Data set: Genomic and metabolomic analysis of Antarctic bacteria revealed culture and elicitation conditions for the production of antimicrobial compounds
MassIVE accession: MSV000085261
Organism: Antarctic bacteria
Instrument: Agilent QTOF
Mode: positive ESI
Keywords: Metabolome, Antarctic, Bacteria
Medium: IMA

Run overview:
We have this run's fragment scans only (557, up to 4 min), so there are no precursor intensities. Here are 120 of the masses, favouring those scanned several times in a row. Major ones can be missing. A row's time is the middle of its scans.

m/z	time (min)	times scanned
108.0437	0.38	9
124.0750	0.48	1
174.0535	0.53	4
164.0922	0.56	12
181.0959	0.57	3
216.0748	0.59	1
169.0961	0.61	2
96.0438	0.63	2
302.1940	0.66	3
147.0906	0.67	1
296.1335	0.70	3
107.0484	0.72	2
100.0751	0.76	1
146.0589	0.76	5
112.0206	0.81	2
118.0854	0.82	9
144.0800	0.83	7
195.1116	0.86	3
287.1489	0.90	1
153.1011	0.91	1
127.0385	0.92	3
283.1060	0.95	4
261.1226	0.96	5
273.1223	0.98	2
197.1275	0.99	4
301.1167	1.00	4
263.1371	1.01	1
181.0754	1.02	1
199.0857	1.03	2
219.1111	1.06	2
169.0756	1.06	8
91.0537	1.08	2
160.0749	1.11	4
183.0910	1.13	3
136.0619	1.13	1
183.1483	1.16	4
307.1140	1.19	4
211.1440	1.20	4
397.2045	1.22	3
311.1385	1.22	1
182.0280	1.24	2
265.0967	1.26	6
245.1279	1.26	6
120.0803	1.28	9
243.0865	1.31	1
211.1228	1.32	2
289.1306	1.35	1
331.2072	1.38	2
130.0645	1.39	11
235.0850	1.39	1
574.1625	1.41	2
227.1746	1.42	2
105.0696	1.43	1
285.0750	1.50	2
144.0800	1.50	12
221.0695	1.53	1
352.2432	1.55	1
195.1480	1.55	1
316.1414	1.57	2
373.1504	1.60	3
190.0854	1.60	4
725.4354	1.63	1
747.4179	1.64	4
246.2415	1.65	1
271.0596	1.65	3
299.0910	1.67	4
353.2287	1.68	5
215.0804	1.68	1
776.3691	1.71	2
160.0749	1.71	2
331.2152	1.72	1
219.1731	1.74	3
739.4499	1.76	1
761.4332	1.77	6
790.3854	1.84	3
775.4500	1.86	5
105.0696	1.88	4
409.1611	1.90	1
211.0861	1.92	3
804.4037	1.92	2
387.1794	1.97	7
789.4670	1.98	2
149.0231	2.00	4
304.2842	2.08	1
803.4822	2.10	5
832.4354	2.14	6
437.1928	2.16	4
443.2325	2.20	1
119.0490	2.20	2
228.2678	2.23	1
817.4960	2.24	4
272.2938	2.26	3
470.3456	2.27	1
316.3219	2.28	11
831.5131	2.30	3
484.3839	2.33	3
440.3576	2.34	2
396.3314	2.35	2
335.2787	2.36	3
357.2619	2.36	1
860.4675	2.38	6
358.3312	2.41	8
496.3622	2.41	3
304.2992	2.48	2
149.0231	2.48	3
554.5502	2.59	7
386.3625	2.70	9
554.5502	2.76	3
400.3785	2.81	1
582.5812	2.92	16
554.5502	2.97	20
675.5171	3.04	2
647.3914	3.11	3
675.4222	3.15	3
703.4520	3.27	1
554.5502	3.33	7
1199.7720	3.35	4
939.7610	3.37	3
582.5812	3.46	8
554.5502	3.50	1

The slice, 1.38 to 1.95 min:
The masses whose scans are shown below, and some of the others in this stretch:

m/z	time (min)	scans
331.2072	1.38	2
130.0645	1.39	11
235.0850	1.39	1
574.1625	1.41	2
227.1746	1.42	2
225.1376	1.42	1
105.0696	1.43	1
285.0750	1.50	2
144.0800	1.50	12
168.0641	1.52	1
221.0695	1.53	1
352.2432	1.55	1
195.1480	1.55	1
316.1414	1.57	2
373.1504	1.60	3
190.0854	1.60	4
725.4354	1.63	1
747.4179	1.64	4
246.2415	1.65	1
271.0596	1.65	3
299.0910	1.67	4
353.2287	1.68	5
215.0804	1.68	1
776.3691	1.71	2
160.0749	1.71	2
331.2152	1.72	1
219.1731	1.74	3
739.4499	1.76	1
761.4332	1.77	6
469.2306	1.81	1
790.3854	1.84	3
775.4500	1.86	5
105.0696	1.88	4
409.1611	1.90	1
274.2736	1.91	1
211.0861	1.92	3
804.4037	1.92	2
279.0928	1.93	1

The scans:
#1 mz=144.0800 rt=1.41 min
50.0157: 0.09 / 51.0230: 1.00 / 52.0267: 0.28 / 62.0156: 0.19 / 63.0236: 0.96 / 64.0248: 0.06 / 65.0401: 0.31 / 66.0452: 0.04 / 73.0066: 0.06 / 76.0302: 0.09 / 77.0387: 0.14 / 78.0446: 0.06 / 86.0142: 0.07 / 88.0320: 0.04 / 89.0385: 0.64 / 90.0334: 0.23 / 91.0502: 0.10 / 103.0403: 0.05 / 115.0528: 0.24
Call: The ion is C10H10N+. Class: Quinolines and derivatives.
Peaks:
115.0528 C9H7+ loss of CH3N
90.0334 C6H4N+ loss of C4H6
89.0385 C7H5+ loss of C3H5N
77.0387 C6H5+ loss of C4H5N
63.0236 C5H3+ loss of C5H7N
51.0230 C4H3+ loss of C6H7N

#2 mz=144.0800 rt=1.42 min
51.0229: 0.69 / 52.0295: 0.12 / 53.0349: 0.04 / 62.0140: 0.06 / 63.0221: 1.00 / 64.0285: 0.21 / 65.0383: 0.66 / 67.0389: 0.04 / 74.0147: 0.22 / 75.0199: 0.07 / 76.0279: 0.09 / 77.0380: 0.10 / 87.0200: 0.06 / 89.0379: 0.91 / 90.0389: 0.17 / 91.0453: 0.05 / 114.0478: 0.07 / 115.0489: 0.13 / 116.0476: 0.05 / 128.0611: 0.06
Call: The ion is C10H10N+. Class: Quinolines and derivatives.
Peaks:
116.0476 C8H6N+ loss of C2H4
89.0379 C7H5+ loss of C3H5N
77.0380 C6H5+ loss of C4H5N
65.0383 C5H5+ loss of C5H5N
63.0221 C5H3+ loss of C5H7N
51.0229 C4H3+ loss of C6H7N

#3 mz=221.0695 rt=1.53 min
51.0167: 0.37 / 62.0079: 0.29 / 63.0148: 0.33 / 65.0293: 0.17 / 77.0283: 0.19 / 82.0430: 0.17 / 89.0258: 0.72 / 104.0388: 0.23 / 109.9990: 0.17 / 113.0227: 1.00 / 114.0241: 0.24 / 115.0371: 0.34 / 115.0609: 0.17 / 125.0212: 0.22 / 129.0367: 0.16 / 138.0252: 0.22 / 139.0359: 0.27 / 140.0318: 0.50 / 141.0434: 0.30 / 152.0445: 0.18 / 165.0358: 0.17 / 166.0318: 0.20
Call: The ion is C14H9N2O+. A better scan would help confirm this. Some main peaks are unassigned, so the spectrum may be mixed.

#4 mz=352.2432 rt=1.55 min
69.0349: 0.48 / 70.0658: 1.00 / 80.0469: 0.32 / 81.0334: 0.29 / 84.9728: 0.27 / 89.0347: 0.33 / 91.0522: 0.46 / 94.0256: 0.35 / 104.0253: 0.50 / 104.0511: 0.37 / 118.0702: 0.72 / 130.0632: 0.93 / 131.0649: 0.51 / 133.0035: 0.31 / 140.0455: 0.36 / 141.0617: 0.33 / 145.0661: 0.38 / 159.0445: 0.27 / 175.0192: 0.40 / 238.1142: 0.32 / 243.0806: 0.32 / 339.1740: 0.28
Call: Fragments with one fitting formula: 70.0658 C4H8N+, 69.0349 C4H5O+. Commonly read as 70.0658 (proline immonium), though other structures fit.

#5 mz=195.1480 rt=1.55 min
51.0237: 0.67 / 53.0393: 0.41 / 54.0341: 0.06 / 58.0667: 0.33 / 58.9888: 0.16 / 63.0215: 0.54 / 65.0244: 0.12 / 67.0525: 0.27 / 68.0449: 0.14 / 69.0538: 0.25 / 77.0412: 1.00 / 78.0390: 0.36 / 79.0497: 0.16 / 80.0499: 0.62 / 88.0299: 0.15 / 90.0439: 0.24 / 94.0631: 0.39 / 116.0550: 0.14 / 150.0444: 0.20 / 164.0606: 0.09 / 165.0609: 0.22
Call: Ion formula probably C11H19N2O+. Some main peaks are unassigned, so the spectrum may be mixed.

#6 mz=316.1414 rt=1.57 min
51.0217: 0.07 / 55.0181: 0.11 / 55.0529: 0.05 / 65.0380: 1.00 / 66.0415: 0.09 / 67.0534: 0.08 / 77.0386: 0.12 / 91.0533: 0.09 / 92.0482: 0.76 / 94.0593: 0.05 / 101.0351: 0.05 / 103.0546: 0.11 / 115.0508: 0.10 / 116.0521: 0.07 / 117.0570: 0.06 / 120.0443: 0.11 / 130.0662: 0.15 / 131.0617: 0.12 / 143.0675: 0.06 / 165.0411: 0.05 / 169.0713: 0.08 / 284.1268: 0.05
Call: Fragments with one fitting formula: 103.0546 C8H7+, 77.0386 C6H5+, 55.0181 C3H3O+.

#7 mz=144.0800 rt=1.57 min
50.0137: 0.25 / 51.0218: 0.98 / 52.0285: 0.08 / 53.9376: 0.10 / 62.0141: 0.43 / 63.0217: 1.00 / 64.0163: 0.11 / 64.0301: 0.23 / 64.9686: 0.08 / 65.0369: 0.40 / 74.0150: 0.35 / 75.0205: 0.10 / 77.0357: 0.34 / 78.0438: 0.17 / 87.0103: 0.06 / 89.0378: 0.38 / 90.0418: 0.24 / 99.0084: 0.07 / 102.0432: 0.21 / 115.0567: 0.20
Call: The ion is C10H10N+. Class: Quinolines and derivatives.
Peaks:
89.0378 C7H5+ loss of C3H5N
65.0369 C5H5+ loss of C5H5N
63.0217 C5H3+ loss of C5H7N
51.0218 C4H3+ loss of C6H7N

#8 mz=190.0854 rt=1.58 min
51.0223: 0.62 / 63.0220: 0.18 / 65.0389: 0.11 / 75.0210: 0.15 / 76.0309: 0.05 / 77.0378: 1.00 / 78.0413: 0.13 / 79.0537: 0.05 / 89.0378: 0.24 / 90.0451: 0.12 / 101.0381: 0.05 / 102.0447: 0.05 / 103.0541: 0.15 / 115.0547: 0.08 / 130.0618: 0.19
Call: Ion formula probably C11H12NO2+.
Peaks:
115.0547 C9H7+ loss of C2H5NO2
103.0541 C8H7+ loss of C3H5NO2
101.0381 C8H5+ loss of C3H7NO2
89.0378 C7H5+
79.0537 C6H7+
77.0378 C6H5+
65.0389 C5H5+
63.0220 C5H3+
51.0223 C4H3+

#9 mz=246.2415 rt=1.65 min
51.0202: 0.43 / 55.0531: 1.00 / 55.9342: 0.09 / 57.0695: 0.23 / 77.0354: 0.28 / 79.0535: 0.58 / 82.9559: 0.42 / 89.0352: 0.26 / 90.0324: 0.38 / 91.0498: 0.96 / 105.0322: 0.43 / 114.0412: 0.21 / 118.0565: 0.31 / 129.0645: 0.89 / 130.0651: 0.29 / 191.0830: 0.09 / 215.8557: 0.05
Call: Ion formula probably C14H32NO2+. A better scan would help confirm this. Some main peaks are unassigned, so the spectrum may be mixed.

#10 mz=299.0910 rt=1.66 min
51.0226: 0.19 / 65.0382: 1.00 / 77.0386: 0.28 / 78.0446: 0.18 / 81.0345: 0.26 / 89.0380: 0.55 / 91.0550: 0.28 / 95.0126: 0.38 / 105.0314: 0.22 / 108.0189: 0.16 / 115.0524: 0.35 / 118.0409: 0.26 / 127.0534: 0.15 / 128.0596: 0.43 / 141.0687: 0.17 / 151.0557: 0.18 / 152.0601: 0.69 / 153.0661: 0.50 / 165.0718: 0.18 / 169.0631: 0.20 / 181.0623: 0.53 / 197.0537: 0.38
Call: Likely formula C17H14O5 ([M+H]+, ion C17H15O5+).
Peaks:
169.0631 C12H9O+
141.0687 C11H9+
127.0534 C10H7+
115.0524 C9H7+
95.0126 C5H3O2+
91.0550 C7H7+
89.0380 C7H5+
81.0345 C5H5O+
77.0386 C6H5+
65.0382 C5H5+
51.0226 C4H3+

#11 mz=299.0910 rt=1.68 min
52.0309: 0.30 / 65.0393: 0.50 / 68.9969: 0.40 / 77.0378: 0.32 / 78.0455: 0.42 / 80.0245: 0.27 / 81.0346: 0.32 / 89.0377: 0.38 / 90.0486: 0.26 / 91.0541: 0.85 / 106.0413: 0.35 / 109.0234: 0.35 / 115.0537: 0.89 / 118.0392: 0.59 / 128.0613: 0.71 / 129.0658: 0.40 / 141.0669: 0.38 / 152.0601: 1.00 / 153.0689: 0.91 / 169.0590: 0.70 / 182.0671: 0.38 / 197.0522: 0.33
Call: Likely formula C17H14O5 ([M+H]+, ion C17H15O5+).
Peaks:
153.0689 C12H9+
115.0537 C9H7+
91.0541 C7H7+
89.0377 C7H5+
81.0346 C5H5O+
77.0378 C6H5+
68.9969 C3HO2+
65.0393 C5H5+

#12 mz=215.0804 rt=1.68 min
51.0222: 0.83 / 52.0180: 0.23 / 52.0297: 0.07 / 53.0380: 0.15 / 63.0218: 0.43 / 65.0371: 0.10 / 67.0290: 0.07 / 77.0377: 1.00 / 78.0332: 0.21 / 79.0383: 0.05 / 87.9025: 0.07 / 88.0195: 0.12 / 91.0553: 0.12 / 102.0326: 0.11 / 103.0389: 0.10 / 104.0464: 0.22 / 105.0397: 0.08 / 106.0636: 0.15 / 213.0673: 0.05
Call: Ion formula probably C12H11N2O2+.
Peaks:
106.0636 C7H8N+
102.0326 C7H4N+
91.0553 C7H7+
78.0332 C5H4N+
77.0377 C6H5+
67.0290 C3H3N2+
65.0371 C5H5+
63.0218 C5H3+
53.0380 C4H5+
52.0180 C3H2N+
51.0222 C4H3+

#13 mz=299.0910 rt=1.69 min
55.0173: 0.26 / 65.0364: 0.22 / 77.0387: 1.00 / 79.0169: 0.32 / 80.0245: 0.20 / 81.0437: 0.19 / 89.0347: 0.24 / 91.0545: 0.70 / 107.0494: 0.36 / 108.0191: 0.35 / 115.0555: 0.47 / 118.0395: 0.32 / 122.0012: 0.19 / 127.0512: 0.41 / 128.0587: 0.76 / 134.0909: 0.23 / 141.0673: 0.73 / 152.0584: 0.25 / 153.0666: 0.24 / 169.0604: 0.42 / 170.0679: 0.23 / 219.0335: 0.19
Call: Fragments with one fitting formula: 91.0545 C7H7+, 77.0387 C6H5+, 55.0173 C3H3O+. Commonly read as 91.0545 (benzyl or tropylium), though other structures fit.

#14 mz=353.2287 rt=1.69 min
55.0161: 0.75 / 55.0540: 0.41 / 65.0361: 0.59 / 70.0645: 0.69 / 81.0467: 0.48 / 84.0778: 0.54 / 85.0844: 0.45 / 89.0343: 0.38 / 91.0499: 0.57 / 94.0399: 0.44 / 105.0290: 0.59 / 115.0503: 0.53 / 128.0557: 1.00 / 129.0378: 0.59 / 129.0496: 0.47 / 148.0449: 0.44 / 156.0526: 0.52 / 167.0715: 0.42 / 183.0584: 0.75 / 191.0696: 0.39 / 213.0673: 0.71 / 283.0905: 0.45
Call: Fragments with one fitting formula: 70.0645 C4H8N+, 55.0540 C4H7+, 55.0161 C3H3O+. Commonly read as 70.0645 (proline immonium), though other structures fit.

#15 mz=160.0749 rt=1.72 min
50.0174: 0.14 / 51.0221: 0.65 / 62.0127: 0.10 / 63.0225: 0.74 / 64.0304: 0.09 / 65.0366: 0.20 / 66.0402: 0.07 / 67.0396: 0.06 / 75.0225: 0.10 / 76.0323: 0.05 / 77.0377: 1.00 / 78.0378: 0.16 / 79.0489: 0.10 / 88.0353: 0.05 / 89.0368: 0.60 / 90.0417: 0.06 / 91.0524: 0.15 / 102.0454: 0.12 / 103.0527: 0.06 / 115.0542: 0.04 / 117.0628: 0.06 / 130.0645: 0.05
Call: The ion is C10H10NO+.
Peaks:
130.0645 C9H8N+ loss of CH2O
115.0542 C9H7+ loss of CH3NO
103.0527 C8H7+ loss of C2H3NO
91.0524 C7H7+ loss of C3H3NO
89.0368 C7H5+ loss of C3H5NO
77.0377 C6H5+ loss of C4H5NO
63.0225 C5H3+ loss of C5H7NO
51.0221 C4H3+

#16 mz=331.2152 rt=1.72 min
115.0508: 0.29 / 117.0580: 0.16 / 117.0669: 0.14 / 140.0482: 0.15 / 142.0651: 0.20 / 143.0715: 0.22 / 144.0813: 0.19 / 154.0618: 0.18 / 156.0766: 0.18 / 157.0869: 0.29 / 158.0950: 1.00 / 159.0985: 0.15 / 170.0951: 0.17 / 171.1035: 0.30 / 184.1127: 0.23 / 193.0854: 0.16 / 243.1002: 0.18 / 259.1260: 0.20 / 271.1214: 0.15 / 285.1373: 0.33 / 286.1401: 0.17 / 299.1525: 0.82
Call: [M]+ of C23H27N2; best candidate, uncertain: CN1C(=CC2=[N+](C)c3ccccc3C2(C)C)C(C)(C)c2ccccc21. Some main peaks are unassigned, so the spectrum may be mixed.

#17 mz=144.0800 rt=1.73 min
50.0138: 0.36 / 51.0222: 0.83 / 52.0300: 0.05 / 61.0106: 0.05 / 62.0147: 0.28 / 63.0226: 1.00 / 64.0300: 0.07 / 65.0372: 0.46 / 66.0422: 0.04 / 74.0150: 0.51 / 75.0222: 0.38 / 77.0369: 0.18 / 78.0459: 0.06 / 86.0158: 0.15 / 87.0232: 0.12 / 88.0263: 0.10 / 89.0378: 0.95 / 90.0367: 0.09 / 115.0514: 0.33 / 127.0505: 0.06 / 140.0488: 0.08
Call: Tentative: 2-Methylquinoline (C10H9N, [M+H]+), c1cc2ccccc2nc1C, or a close isomer. Compound class: Quinolines and derivatives.
Peaks:
89.0378 C7H5+ loss of C3H5N
77.0369 C6H5+ loss of C4H5N
65.0372 C5H5+ loss of C5H5N
63.0226 C5H3+ loss of C5H7N
51.0222 C4H3+ loss of C6H7N

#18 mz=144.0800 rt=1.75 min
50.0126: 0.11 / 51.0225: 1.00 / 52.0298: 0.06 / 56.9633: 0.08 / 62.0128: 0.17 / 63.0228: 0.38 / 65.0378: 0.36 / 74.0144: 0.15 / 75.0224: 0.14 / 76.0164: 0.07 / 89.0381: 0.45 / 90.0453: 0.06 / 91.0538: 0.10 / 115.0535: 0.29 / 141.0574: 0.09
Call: C10H9N, [M+H]+: 2-Methylquinoline or an isomer (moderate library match). Cc1ccc2ccccc2n1. Class: Organoheterocyclic compounds / Quinolines and derivatives.
Peaks:
115.0535 C9H7+ loss of CH3N
89.0381 C7H5+ loss of C3H5N
65.0378 C5H5+ loss of C5H5N
63.0228 C5H3+ loss of C5H7N
51.0225 C4H3+ loss of C6H7N

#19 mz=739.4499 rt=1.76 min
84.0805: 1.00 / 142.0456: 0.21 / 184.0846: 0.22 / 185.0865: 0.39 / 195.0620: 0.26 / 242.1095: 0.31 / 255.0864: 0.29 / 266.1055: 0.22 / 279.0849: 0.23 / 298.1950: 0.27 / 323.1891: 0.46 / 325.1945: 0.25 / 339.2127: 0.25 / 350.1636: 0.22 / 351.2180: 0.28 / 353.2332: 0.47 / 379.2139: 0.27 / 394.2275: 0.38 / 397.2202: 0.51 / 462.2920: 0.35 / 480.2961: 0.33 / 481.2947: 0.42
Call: Fragments with one fitting formula: 84.0805 C5H10N+. Commonly read as 84.0805 (lysine or pipecolate immonium), though other structures fit.

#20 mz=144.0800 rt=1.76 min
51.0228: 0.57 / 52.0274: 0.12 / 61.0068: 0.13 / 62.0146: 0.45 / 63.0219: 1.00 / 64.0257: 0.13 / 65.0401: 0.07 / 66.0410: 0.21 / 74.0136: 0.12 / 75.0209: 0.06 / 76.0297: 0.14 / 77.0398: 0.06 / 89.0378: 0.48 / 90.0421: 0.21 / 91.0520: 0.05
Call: The ion is C10H10N+. Class: Quinolines and derivatives.
Peaks:
89.0378 C7H5+ loss of C3H5N
77.0398 C6H5+ loss of C4H5N
63.0219 C5H3+ loss of C5H7N
51.0228 C4H3+ loss of C6H7N

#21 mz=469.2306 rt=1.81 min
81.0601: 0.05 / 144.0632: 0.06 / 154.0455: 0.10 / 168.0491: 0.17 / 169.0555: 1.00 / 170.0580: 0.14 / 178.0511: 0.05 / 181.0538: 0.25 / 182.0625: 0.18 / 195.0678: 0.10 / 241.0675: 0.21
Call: Ion formula probably C21H38KN2O7+. This ion alone may not settle the call. Some main peaks are unassigned, so the spectrum may be mixed.

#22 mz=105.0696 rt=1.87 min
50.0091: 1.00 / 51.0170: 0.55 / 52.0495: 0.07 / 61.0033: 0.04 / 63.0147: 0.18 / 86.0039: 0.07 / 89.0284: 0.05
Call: The ion is C8H9+. Some main peaks are unassigned, so the spectrum may be mixed.

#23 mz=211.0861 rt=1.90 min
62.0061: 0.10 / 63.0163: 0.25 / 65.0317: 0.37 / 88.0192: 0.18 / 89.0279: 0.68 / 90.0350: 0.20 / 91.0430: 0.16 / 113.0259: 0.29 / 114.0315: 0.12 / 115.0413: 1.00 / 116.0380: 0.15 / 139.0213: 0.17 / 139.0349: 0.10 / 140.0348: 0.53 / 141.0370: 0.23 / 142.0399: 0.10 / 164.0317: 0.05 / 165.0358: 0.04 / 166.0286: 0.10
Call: Likely formula C13H10N2O ([M+H]+, ion C13H11N2O+). A better scan would help confirm this.
Peaks:
90.0350 C6H4N+

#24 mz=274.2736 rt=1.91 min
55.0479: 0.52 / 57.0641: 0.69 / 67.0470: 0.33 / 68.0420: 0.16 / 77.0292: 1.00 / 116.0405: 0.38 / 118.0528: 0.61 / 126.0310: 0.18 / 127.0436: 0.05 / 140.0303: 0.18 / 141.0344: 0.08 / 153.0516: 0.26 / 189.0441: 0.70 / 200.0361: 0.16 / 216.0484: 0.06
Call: Ion formula probably C16H36NO2+. A better scan would help confirm this. Some main peaks are unassigned, so the spectrum may be mixed.

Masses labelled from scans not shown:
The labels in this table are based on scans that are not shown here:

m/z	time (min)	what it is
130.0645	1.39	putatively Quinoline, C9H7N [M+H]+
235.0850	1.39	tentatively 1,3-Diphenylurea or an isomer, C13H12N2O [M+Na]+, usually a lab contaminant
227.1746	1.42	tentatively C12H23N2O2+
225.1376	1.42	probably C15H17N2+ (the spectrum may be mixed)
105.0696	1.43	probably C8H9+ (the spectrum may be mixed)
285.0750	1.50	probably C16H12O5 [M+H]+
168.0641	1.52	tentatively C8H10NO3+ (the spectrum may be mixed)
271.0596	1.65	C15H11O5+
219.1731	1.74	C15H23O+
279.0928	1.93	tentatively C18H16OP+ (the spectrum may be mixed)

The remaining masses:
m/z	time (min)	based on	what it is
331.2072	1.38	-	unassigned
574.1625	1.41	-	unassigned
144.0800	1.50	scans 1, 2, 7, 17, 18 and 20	tentatively 2-Methylquinoline or an isomer, C10H9N [M+H]+
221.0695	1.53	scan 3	probably C14H9N2O+ (the spectrum may be mixed)
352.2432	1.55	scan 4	unassigned
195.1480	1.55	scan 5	tentatively C11H19N2O+ (the spectrum may be mixed)
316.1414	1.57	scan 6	unassigned
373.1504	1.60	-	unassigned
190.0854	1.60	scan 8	tentatively C11H12NO2+
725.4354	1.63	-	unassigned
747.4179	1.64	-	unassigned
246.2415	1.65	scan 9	tentatively C14H32NO2+ (the spectrum may be mixed)
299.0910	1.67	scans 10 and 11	probably C17H14O5 [M+H]+
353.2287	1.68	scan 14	unassigned
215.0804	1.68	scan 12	tentatively C12H11N2O2+
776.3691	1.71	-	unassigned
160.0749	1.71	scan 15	C10H10NO+
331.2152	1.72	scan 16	tentatively CN1C(=CC2=[N+](C)c3ccccc3C2(C)C)C(C)(C)c2ccccc21, C23H27N2 [M]+ (the spectrum may be mixed), usually a lab contaminant
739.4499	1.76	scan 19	unassigned
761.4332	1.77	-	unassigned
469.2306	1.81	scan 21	tentatively C21H38KN2O7+ (the spectrum may be mixed)
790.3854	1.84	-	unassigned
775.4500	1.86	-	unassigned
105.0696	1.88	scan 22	probably C8H9+ (the spectrum may be mixed)
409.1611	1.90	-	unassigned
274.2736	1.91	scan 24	tentatively C16H36NO2+ (the spectrum may be mixed)
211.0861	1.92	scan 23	probably C13H10N2O [M+H]+
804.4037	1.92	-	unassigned